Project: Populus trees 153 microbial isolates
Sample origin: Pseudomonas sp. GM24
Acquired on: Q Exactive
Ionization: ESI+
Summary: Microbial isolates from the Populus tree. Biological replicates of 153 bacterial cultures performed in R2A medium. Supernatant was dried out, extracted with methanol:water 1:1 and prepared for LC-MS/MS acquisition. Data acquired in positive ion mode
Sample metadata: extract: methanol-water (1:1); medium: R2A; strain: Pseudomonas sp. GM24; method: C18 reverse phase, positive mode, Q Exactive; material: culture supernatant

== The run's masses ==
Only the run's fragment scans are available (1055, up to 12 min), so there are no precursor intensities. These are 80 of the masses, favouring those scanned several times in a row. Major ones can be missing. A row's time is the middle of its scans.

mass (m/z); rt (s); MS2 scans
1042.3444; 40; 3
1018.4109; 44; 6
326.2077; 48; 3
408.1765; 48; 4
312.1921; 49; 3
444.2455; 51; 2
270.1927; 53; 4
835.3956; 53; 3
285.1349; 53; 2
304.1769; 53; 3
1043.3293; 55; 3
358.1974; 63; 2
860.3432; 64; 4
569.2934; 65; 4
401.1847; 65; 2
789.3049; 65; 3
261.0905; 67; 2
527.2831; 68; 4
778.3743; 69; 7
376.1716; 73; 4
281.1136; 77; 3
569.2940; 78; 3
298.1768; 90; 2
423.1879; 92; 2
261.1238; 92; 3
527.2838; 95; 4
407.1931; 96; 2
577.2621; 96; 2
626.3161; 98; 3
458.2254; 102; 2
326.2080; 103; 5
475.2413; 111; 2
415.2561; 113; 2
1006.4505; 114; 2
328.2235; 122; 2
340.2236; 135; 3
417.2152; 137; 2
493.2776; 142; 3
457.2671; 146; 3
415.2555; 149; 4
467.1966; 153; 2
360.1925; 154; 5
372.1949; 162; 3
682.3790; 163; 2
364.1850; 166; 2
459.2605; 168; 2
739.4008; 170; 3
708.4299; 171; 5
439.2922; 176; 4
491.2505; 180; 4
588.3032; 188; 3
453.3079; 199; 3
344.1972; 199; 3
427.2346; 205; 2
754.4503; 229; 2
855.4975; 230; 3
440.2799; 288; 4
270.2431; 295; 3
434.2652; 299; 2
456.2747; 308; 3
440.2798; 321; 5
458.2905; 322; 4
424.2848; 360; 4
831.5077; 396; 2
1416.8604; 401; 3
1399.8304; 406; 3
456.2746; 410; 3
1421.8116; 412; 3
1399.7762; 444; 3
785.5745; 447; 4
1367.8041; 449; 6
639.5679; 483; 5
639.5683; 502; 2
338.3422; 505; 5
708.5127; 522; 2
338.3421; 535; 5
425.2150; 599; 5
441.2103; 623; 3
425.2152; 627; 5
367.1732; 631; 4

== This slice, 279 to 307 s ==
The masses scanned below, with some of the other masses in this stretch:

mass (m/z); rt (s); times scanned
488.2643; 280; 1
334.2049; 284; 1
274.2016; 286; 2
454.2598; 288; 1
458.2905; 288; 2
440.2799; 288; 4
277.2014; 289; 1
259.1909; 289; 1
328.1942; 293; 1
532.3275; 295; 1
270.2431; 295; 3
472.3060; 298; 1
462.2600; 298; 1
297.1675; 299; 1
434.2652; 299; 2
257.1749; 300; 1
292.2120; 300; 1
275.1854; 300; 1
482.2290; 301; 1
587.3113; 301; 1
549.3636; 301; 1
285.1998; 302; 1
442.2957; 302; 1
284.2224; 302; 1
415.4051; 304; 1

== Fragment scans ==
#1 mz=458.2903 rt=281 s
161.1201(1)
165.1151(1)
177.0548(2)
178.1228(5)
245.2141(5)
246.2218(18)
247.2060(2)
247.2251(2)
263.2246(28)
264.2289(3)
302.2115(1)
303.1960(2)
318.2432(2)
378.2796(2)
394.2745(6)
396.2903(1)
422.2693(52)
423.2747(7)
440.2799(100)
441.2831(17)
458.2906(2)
Ion formula C27H40NO5+; adduct and structure open. Confidence 1.00.
Peak formulas, by exact mass: 458.2906 = C27H40NO5+ (precursor); 440.2799 = C27H38NO4+; 422.2693 = C27H36NO3+; 394.2745 = C26H36NO2+; 263.2246 = C17H29NO+•; 246.2218 = C17H28N+; 178.1228 = C11H16NO+

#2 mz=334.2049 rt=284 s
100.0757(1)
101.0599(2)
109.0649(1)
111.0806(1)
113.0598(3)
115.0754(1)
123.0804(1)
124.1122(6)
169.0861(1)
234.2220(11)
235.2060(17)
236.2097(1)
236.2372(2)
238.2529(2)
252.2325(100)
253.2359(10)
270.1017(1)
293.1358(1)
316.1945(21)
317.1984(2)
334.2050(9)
Best ion formula, uncertain: C16H32NO4S+. Confidence 0.63.
Peak formulas, by exact mass: 334.2050 = C16H32NO4S+ (precursor); 316.1945 = C16H30NO3S+; 252.2325 = C16H30NO+; 235.2060 = C16H27O+; 234.2220 = C16H28N+; 124.1122 = C8H14N+

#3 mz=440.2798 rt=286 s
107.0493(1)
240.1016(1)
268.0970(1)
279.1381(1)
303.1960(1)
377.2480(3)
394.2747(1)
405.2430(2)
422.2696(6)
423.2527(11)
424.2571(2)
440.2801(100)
Ion formula C27H38NO4+; adduct and structure open. Confidence 0.98.
Peak formulas, by exact mass: 440.2801 = C27H38NO4+ (precursor); 423.2527 = C27H35O4+; 422.2696 = C27H36NO3+; 405.2430 = C27H33O3+; 394.2747 = C26H36NO2+; 377.2480 = C26H33O2+; 303.1960 = C19H27O3+; 279.1381 = C19H19O2+; 268.0970 = C16H14NO3+; 240.1016 = C15H14NO2+; 107.0493 = C7H7O+

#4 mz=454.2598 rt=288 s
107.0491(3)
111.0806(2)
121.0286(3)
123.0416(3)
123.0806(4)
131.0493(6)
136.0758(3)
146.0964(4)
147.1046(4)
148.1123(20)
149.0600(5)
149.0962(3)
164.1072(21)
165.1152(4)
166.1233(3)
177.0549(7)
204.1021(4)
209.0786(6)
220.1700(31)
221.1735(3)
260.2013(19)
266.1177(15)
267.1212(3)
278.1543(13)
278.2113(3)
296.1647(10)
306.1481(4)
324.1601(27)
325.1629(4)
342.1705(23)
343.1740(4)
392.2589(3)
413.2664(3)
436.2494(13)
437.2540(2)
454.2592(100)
Best ion formula, uncertain: C27H36NO5+. Confidence 0.69.
Peak formulas, by exact mass: 454.2592 = C27H36NO5+ (precursor); 436.2494 = C27H34NO4+; 392.2589 = C26H34NO2+; 342.1705 = C20H24NO4+; 324.1601 = C20H22NO3+; 296.1647 = C19H22NO2+; 278.2113 = C17H28NO2+; 278.1543 = C19H20NO+; 266.1177 = C17H16NO2+; 260.2013 = C17H26NO+; 220.1700 = C14H22NO+; 204.1021 = C12H14NO2+; 177.0549 = C10H9O3+; 166.1233 = C10H16NO+; 165.1152 = C10H15NO+•; 164.1072 = C10H14NO+; 149.0962 = C10H13O+; 149.0600 = C9H9O2+; 148.1123 = C10H14N+; 147.1046 = C10H13N+•; 146.0964 = C10H12N+; 136.0758 = C8H10NO+; 131.0493 = C9H7O+; 123.0806 = C8H11O+; 121.0286 = C7H5O2+; 111.0806 = C7H11O+; 107.0491 = C7H7O+

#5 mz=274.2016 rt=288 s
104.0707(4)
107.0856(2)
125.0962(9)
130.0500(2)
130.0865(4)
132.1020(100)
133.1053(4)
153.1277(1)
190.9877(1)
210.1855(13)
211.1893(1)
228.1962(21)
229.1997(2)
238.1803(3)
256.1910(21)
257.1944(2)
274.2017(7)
C14H28NO4+; most likely C14H27NO4 as [M+H]+. No structure assigned. Confidence 0.99. Class: Carboxylic acids and derivatives.
Peak formulas, by exact mass: 274.2017 = C14H28NO4+ (precursor); 256.1910 = C14H26NO3+; 228.1962 = C13H26NO2+; 210.1855 = C13H24NO+; 132.1020 = C6H14NO2+; 125.0962 = C8H13O+

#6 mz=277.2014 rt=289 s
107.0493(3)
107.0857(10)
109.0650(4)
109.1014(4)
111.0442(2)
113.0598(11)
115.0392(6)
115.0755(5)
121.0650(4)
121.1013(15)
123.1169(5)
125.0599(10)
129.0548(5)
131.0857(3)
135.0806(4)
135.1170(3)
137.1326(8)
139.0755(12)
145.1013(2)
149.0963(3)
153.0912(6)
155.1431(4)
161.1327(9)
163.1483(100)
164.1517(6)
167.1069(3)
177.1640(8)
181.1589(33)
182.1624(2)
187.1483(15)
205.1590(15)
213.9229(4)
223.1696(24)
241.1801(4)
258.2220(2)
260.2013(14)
C14H29O5+; most likely C14H28O5 as [M+H]+. No structure assigned. Confidence 1.00.
Peak formulas, by exact mass: 223.1696 = C14H23O2+; 205.1590 = C14H21O+; 187.1483 = C14H19+; 181.1589 = C12H21O+; 177.1640 = C13H21+; 163.1483 = C12H19+; 161.1327 = C12H17+; 155.1431 = C10H19O+; 139.0755 = C8H11O2+; 137.1326 = C10H17+; 135.0806 = C9H11O+; 129.0548 = C6H9O3+; 125.0599 = C7H9O2+; 123.1169 = C9H15+; 121.1013 = C9H13+; 121.0650 = C8H9O+; 115.0755 = C6H11O2+; 115.0392 = C5H7O3+; 113.0598 = C6H9O2+; 109.1014 = C8H13+; 109.0650 = C7H9O+; 107.0857 = C8H11+

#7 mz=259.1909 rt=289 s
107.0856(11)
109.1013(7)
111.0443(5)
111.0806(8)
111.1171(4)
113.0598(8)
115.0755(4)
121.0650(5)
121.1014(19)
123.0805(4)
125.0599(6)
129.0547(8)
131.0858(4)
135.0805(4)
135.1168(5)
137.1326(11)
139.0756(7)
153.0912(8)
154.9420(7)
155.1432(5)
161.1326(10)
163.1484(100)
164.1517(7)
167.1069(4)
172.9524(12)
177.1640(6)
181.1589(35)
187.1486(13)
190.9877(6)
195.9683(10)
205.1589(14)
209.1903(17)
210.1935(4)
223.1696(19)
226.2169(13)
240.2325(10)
Comes out with scan 6, and together they fit one molecule, C14H28O5, as [M+H]+ there and [M+H-H2O]+ here. The ion is then C14H27O4+.
Peak formulas, by exact mass: 223.1696 = C14H23O2+; 205.1589 = C14H21O+; 187.1486 = C14H19+; 181.1589 = C12H21O+; 177.1640 = C13H21+; 163.1484 = C12H19+; 161.1326 = C12H17+; 155.1432 = C10H19O+; 139.0756 = C8H11O2+; 137.1326 = C10H17+; 135.1168 = C10H15+; 135.0805 = C9H11O+; 131.0858 = C10H11+; 129.0547 = C6H9O3+; 125.0599 = C7H9O2+; 121.1014 = C9H13+; 121.0650 = C8H9O+; 115.0755 = C6H11O2+; 113.0598 = C6H9O2+; 111.0806 = C7H11O+; 111.0443 = C6H7O2+; 109.1013 = C8H13+; 107.0856 = C8H11+

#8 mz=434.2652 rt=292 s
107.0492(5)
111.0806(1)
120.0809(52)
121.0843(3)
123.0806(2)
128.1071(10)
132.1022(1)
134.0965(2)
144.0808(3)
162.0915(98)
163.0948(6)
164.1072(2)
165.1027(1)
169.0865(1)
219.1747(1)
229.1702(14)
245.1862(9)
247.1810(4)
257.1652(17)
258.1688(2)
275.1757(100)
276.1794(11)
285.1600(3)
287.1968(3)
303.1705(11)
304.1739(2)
C23H36N3O5+; most likely C23H35N3O5 as [M+H]+. No structure assigned. Confidence 0.99.
Peak formulas, by exact mass: 303.1705 = C17H23N2O3+; 275.1757 = C16H23N2O2+; 257.1652 = C16H21N2O+; 245.1862 = C12H25N2O3+; 229.1702 = C15H21N2+; 162.0915 = C10H12NO+; 128.1071 = C7H14NO+; 120.0809 = C8H10N+; 107.0492 = C7H7O+

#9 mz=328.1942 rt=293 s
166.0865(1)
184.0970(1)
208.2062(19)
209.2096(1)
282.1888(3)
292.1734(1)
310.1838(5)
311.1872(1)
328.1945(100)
Best ion formula, uncertain: C17H30NO3S+. Confidence 0.66.
Peak formulas, by exact mass: 328.1945 = C17H30NO3S+ (precursor); 310.1838 = C17H28NO2S+; 292.1734 = C17H26NOS+; 282.1888 = C16H28NOS+; 208.2062 = C14H26N+

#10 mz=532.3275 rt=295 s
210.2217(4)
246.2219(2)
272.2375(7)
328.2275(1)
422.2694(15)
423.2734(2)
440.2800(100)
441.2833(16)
Best ion formula, uncertain: C30H46NO7+. Confidence 0.66.
Peak formulas, by exact mass: 440.2800 = C27H38NO4+; 422.2694 = C27H36NO3+; 272.2375 = C19H30N+

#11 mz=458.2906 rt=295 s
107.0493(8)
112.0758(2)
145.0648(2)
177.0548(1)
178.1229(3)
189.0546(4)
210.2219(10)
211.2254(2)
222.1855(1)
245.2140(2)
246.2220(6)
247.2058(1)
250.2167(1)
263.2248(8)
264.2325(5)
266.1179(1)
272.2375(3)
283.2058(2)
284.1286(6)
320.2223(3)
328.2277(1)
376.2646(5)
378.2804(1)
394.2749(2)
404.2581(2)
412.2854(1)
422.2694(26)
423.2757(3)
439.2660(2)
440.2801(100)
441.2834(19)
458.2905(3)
Ion formula C27H40NO5+; adduct and structure open. Confidence 1.00.
Peak formulas, by exact mass: 458.2905 = C27H40NO5+ (precursor); 440.2801 = C27H38NO4+; 422.2694 = C27H36NO3+; 376.2646 = C26H34NO+; 284.1286 = C17H18NO3+; 264.2325 = C17H30NO+; 246.2220 = C17H28N+; 210.2219 = C14H28N+; 189.0546 = C11H9O3+; 107.0493 = C7H7O+

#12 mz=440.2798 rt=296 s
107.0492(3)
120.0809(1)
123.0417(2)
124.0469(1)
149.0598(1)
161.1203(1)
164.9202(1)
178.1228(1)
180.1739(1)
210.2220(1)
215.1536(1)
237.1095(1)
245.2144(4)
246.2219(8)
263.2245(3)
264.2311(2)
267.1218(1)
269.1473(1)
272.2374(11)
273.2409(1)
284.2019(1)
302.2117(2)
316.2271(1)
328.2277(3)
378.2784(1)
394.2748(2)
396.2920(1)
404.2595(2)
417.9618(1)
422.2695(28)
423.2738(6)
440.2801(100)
Ion formula C27H38NO4+; adduct and structure open. Confidence 1.00. Class: Carboxylic acids and derivatives.
Peak formulas, by exact mass: 440.2801 = C27H38NO4+ (precursor); 422.2695 = C27H36NO3+; 404.2595 = C27H34NO2+; 394.2748 = C26H36NO2+; 378.2784 = C26H36NO+; 328.2277 = C21H30NO2+; 316.2271 = C20H30NO2+; 302.2117 = C19H28NO2+; 284.2019 = C19H26NO+; 272.2374 = C19H30N+; 263.2245 = C17H29NO+•; 246.2219 = C17H28N+; 245.2144 = C17H27N+•; 210.2220 = C14H28N+; 149.0598 = C9H9O2+; 120.0809 = C8H10N+; 107.0492 = C7H7O+

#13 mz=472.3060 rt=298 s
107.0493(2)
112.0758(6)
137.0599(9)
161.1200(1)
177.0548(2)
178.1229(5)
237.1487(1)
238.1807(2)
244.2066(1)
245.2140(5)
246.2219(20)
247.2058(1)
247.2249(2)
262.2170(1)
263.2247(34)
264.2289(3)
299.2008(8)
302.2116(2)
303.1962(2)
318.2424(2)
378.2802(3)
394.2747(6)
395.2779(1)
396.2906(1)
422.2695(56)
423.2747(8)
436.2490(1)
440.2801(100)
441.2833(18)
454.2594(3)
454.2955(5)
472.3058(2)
Ion formula C28H42NO5+; adduct and structure open. Confidence 0.98.
Peak formulas, by exact mass: 472.3058 = C28H42NO5+ (precursor); 454.2955 = C28H40NO4+; 440.2801 = C27H38NO4+; 422.2695 = C27H36NO3+; 394.2747 = C26H36NO2+; 299.2008 = C20H27O2+; 263.2247 = C17H29NO+•; 246.2219 = C17H28N+; 178.1229 = C11H16NO+; 137.0599 = C8H9O2+; 112.0758 = C6H10NO+

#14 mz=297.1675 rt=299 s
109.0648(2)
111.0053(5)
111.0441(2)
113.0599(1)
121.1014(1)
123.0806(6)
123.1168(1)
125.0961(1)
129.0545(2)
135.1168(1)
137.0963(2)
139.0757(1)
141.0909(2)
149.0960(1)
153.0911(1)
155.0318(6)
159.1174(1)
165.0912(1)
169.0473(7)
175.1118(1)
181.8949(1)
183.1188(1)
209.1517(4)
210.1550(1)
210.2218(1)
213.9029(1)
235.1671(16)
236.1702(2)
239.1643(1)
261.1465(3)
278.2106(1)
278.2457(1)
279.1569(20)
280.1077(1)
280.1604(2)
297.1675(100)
C14H26NaO5+; most likely C14H26O5 as [M+Na]+. No structure assigned. Confidence 0.93.
Peak formulas, by exact mass: 297.1675 = C14H26NaO5+ (precursor); 279.1569 = C14H24NaO4+; 239.1643 = C14H23O3+; 235.1671 = C13H24NaO2+; 209.1517 = C11H22NaO2+; 175.1118 = C12H15O+; 169.0473 = C6H10NaO4+; 159.1174 = C12H15+; 155.0318 = C5H8NaO4+; 149.0960 = C10H13O+; 141.0909 = C8H13O2+; 139.0757 = C8H11O2+; 137.0963 = C9H13O+; 135.1168 = C10H15+; 129.0545 = C6H9O3+; 125.0961 = C8H13O+; 123.1168 = C9H15+; 123.0806 = C8H11O+; 121.1014 = C9H13+; 113.0599 = C6H9O2+; 111.0441 = C6H7O2+; 111.0053 = C3H4NaO3+; 109.0648 = C7H9O+

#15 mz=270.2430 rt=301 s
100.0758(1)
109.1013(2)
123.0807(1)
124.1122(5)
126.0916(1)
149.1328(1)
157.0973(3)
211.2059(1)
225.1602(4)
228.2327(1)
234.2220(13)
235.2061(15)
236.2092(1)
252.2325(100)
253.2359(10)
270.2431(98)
C16H32NO2+; most likely C16H31NO2 as [M+H]+. No structure assigned. Confidence 0.87.
Peak formulas, by exact mass: 270.2431 = C16H32NO2+ (precursor); 252.2325 = C16H30NO+; 235.2061 = C16H27O+; 234.2220 = C16H28N+; 124.1122 = C8H14N+
Candidates for C16H31NO2 [M+H]+, with the chance of each: 0.12 CCCCCCCC1CC(O)CC2(CCCCN2)O1 (in silico); 0.88 not listed

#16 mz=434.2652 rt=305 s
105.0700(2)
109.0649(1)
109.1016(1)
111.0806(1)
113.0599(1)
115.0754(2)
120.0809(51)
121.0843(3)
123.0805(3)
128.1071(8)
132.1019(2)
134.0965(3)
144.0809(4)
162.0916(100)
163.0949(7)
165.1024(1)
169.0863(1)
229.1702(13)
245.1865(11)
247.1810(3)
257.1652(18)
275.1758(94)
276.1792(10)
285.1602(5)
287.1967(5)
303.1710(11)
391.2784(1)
C23H36N3O5+; most likely C23H35N3O5 as [M+H]+. No structure assigned. Confidence 0.99.
Peak formulas, by exact mass: 303.1710 = C17H23N2O3+; 287.1967 = C14H27N2O4+; 285.1602 = C17H21N2O2+; 275.1758 = C16H23N2O2+; 257.1652 = C16H21N2O+; 245.1865 = C12H25N2O3+; 229.1702 = C15H21N2+; 162.0916 = C10H12NO+; 128.1071 = C7H14NO+; 120.0809 = C8H10N+

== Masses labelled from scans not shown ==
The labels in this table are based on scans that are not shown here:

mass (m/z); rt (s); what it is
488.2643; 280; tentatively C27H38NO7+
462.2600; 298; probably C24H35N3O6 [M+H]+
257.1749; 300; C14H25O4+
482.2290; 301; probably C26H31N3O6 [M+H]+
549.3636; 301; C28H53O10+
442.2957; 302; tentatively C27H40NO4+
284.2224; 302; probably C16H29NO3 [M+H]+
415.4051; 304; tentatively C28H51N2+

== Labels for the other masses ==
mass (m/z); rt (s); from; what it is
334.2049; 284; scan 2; tentatively C16H32NO4S+
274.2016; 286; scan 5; probably C14H27NO4 [M+H]+
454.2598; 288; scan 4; tentatively C27H36NO5+
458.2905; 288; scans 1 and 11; C27H40NO5+
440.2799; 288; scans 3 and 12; C27H38NO4+
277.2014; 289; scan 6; probably C14H28O5 [M+H]+
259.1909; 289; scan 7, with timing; probably [M+H-H2O]+ of the molecule that gives 277.2014 (C14H28O5)
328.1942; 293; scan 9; tentatively C17H30NO3S+
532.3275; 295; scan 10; tentatively C30H46NO7+
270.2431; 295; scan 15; probably C16H31NO2 [M+H]+
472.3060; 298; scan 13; C28H42NO5+
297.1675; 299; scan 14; probably C14H26O5 [M+Na]+
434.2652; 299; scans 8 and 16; probably C23H35N3O5 [M+H]+
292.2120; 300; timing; probably [M+NH4]+ of the molecule that gives 297.1675 (C14H26O5)
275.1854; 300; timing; probably [M+H]+ of the molecule that gives 297.1675 (C14H26O5)
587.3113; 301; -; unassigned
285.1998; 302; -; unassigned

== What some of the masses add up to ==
- At 289 s, 2 masses probably come from one molecule, C14H28O5: 277.2014 [M+H]+ and 259.1909 [M+H-H2O]+.
- At 299 s, 3 masses probably come from one molecule, C14H26O5: 297.1675 [M+Na]+, 275.1854 [M+H]+ and 292.2120 [M+NH4]+.